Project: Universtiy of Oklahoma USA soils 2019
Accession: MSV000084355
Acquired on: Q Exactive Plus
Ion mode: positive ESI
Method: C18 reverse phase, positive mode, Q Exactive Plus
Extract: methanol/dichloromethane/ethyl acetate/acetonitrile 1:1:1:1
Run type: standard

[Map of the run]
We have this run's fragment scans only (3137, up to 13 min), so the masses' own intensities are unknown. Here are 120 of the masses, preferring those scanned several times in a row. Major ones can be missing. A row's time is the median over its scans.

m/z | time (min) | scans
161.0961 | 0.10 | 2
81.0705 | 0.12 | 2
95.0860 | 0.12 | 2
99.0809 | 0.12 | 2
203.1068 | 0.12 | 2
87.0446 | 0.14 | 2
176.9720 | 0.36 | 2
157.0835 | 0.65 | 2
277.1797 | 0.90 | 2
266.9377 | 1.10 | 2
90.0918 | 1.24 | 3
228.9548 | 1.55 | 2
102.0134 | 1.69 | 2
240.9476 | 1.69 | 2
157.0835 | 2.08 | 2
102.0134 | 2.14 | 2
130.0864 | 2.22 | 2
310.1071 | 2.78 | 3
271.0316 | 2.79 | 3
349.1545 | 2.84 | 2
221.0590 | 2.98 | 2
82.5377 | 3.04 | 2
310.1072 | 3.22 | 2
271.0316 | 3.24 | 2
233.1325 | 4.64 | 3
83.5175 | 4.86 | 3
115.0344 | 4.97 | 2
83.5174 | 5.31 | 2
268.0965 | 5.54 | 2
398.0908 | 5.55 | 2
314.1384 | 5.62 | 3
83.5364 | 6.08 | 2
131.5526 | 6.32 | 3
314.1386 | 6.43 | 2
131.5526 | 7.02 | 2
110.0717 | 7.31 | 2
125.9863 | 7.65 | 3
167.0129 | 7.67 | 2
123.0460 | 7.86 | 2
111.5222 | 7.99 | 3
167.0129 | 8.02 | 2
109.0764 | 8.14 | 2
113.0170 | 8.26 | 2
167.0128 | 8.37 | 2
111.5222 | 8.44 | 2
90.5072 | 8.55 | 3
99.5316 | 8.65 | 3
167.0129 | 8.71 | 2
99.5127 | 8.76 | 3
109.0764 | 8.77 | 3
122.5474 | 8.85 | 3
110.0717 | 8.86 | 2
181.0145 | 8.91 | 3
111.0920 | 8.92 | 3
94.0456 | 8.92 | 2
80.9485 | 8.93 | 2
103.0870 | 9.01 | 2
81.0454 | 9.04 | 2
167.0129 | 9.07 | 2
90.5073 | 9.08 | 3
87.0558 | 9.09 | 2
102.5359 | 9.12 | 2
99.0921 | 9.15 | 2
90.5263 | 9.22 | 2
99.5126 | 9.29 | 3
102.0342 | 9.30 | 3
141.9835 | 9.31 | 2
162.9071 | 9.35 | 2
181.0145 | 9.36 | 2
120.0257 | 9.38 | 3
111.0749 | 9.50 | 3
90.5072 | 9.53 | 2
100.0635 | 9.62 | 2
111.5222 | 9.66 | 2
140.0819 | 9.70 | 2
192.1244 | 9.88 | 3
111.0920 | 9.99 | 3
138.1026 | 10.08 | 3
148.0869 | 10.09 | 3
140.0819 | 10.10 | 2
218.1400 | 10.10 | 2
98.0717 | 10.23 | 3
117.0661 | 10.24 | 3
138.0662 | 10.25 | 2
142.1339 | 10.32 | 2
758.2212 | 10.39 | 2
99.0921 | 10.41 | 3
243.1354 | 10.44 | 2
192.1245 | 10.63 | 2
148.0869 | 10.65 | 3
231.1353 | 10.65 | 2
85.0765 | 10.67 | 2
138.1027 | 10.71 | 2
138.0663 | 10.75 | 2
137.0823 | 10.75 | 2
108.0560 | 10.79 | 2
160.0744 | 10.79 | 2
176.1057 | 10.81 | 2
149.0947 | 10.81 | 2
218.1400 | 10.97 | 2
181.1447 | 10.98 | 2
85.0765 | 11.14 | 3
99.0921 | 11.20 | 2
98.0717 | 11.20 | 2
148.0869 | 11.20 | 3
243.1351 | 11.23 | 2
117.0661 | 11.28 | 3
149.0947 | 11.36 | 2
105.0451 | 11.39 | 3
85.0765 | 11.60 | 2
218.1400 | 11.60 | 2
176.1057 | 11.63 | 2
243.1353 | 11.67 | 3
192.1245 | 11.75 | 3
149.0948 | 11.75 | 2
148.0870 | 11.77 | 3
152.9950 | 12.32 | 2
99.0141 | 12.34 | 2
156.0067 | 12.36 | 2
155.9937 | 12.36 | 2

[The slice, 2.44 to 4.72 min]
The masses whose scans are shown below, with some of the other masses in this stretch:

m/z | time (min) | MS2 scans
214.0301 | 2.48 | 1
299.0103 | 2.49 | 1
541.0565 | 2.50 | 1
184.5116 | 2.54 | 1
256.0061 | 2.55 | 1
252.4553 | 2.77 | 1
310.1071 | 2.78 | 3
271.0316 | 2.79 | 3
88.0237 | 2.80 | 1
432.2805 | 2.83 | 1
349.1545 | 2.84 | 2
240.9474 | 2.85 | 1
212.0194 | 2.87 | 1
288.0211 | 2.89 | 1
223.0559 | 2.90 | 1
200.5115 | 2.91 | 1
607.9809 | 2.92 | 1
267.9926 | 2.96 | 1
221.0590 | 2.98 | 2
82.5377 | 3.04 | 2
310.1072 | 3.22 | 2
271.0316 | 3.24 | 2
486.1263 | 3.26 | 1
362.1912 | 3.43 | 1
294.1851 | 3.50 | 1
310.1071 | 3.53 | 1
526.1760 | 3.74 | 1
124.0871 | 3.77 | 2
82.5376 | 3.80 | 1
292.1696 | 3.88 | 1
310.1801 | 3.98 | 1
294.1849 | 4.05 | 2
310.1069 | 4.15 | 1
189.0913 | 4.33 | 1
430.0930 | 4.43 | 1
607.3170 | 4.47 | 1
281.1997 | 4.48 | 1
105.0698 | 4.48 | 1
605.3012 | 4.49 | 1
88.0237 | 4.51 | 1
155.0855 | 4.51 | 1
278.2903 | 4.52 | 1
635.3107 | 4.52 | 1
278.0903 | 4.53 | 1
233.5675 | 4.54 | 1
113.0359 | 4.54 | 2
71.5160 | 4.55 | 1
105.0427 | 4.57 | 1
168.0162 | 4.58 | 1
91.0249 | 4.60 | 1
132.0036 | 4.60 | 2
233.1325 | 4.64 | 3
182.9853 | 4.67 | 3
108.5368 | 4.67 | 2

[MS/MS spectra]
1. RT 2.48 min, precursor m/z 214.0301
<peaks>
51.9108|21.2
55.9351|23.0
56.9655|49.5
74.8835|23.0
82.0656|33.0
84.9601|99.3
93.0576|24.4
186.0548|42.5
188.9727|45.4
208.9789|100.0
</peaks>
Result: Likely inorganic or metal-containing ion.

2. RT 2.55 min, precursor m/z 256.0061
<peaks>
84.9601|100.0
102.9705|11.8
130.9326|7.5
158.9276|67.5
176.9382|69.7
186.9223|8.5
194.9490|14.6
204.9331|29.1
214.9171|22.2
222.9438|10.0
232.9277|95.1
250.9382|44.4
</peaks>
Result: Likely inorganic or metal-containing ion.

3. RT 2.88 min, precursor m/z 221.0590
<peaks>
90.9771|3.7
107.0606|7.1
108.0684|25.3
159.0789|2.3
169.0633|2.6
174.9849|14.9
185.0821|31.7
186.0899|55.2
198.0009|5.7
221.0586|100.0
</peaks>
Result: C10H10ClN4+; most likely C10H9ClN4 as [M+H]+. No structure assigned. This scan alone may not settle the call.
Ranked candidates for C10H9ClN4 [M+H]+: 26% 4-N-(6-chloropyridazin-3-yl)benzene-1,4-diamine, Nc1ccc(Nc2ccc(Cl)nn2)cc1 | 4% 4-N-(5-chloropyrimidin-2-yl)benzene-1,4-diamine, Nc1ccc(Nc2ncc(Cl)cn2)cc1 | 3% Nc1ccc(Nc2nccc(Cl)n2)cc1 (in silico) | 67% other
Assigned peaks: 107.0606: C6H7N2+ | 108.0684: C6H8N2+• | 185.0821: C10H9N4+ loss of HCl | 186.0899: C10H10N4+• | 221.0586: C10H10ClN4+ (precursor)

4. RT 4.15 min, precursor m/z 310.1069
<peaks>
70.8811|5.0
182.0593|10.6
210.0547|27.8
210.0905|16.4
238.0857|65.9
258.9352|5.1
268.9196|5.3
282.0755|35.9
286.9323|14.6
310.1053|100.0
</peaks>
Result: Mass differences fit C2H4 to 282.0755. Candidate ion formulas, none certain: C10H20N3O6S+ 0.43.

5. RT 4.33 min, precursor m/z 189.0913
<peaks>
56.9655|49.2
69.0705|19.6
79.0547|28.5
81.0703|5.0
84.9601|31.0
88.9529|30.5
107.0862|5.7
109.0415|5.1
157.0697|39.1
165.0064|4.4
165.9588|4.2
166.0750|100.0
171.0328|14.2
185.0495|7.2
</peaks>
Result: Low-mass fragments fit 107.0862 C8H11+, 79.0547 C6H7+, 69.0705 C5H9+.

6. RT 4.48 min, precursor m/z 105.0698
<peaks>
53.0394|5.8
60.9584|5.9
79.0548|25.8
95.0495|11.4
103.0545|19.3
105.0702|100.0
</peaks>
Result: Ion formula C8H9+; adduct and structure open.

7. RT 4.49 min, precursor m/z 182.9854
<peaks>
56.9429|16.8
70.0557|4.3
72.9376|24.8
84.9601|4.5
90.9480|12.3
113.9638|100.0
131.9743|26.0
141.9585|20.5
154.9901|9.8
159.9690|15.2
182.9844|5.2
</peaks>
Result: Likely inorganic or metal-containing ion.

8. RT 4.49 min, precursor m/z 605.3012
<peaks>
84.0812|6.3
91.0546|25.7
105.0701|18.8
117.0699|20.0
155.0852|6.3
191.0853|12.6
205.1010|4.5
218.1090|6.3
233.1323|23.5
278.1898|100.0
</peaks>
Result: Low-mass fragments fit 155.0852 C12H11+, 117.0699 C9H9+, 105.0701 C8H9+, 91.0546 C7H7+, 84.0812 C5H10N+. Possible markers: 91.0546 (benzyl or tropylium). Candidate ion formulas, none certain: C38H41N2O5+ 0.22.

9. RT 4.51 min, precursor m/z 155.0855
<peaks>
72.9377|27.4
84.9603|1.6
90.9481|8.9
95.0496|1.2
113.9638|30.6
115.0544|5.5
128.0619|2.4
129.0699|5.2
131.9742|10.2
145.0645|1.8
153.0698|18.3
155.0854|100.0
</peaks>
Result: Ion formula probably C12H11+. May be an in-source fragment.

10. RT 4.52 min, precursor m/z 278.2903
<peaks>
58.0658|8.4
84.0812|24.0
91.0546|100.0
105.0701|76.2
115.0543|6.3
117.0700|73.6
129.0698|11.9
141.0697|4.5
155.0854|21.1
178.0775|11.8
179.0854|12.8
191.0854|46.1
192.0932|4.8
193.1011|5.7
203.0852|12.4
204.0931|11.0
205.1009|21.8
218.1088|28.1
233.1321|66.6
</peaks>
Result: Low-mass fragments fit 58.0658 C3H8N+.

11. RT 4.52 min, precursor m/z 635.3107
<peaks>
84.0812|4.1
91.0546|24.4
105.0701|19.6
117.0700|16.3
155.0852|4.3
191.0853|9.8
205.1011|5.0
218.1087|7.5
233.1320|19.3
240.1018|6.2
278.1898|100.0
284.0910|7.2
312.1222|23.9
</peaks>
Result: Low-mass fragments fit 117.0700 C9H9+, 105.0701 C8H9+, 91.0546 C7H7+. Possible markers: 91.0546 (benzyl or tropylium).

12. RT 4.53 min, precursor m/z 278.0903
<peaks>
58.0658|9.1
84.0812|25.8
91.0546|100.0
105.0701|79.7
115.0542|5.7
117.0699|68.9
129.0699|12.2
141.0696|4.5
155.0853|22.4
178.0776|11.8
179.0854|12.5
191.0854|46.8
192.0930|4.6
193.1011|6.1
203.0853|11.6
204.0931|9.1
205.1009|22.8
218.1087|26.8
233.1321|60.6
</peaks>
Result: Low-mass fragments fit 155.0853 C12H11+, 129.0699 C10H9+, 117.0699 C9H9+, 115.0542 C9H7+, 105.0701 C8H9+, 91.0546 C7H7+, 84.0812 C5H10N+, 58.0658 C3H8N+. Possible markers: 91.0546 (benzyl or tropylium), 84.0812 (lysine or pipecolate immonium).

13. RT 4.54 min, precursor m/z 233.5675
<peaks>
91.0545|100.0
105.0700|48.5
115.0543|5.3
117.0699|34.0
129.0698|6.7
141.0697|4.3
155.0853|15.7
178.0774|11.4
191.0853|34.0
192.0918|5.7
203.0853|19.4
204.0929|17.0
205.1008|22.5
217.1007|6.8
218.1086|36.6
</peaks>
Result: No confident match or formula.

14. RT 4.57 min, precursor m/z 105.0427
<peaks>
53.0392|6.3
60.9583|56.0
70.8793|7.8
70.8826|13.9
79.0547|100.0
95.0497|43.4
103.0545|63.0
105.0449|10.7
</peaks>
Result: Low-mass fragments fit 53.0392 C4H5+.

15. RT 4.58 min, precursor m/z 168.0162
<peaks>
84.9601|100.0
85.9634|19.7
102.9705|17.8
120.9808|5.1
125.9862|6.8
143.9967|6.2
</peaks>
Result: Likely inorganic or metal-containing ion.

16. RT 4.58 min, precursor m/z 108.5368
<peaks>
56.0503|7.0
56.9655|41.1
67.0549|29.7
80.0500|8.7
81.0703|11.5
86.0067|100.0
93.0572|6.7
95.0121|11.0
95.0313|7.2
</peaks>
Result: No confident match or formula.

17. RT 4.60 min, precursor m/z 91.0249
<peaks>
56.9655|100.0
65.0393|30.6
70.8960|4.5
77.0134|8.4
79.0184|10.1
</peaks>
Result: No confident match or formula.

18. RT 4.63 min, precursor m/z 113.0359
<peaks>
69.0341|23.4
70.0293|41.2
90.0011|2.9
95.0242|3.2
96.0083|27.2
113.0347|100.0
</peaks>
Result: Tentatively Uracil, O=c1cc[nH]c(=O)[nH]1 (C4H4N2O2, [M+H]+).
Ranked candidates for C4H4N2O2 [M+H]+: 52% Uracil, O=c1cc[nH]c(=O)[nH]1 | 48% other
Assigned peaks: 70.0293: C3H4NO+ loss of HNCO | 95.0242: C4H3N2O+ loss of H2O | 96.0083: C4H2NO2+ loss of NH3 | 113.0347: C4H5N2O2+ (precursor)

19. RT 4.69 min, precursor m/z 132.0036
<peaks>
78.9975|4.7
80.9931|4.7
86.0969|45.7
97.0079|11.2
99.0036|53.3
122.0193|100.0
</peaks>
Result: Likely magnesium adduct ion: MgC4H5O2Na+.

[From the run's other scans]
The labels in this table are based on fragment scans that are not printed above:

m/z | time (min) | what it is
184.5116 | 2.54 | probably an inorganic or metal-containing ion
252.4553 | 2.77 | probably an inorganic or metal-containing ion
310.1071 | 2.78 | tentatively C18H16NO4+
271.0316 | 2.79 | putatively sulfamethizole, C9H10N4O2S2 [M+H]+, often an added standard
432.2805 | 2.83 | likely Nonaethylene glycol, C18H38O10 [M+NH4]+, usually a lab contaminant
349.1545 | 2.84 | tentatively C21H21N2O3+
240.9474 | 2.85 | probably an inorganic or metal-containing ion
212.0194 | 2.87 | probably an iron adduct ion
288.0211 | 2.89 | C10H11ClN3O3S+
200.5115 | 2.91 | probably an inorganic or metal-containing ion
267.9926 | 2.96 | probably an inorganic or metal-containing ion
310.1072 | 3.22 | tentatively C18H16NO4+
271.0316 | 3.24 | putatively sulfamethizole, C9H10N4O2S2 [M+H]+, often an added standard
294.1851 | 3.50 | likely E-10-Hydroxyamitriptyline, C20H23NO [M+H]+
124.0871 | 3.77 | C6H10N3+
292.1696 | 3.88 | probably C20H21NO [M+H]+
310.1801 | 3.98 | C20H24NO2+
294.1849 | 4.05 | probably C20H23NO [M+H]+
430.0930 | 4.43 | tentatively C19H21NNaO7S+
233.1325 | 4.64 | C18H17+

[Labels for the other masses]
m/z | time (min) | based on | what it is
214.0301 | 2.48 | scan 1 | probably an inorganic or metal-containing ion
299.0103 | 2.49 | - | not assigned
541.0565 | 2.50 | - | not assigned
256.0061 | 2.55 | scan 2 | probably an inorganic or metal-containing ion
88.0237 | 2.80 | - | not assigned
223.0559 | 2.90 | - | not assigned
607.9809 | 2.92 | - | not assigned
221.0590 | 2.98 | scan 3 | probably C10H9ClN4 [M+H]+
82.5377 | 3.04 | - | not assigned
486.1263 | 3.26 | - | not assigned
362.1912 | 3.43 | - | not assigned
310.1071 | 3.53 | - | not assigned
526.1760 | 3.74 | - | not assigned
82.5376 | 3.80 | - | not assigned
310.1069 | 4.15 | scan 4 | not assigned
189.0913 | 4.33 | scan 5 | not assigned
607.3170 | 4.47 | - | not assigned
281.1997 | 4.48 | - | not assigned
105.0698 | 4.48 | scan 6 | probably C8H9+
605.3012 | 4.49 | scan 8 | not assigned
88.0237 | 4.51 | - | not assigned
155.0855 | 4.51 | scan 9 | tentatively C12H11+
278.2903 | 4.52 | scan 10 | not assigned
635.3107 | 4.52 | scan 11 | not assigned
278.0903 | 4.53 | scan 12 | not assigned
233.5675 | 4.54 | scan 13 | not assigned
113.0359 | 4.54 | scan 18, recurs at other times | tentatively Uracil, C4H4N2O2 [M+H]+ (perhaps background, or a peak's tail)
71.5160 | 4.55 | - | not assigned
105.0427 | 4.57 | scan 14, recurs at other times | not assigned (perhaps background, or a peak's tail)
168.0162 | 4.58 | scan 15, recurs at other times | probably an inorganic or metal-containing ion (perhaps background, or a peak's tail)
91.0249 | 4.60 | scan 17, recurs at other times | not assigned (perhaps background, or a peak's tail)
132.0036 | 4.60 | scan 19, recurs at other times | probably a magnesium adduct ion (perhaps background, or a peak's tail)
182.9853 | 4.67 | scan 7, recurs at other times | probably an inorganic or metal-containing ion (perhaps background, or a peak's tail)
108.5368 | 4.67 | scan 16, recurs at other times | not assigned (perhaps background, or a peak's tail)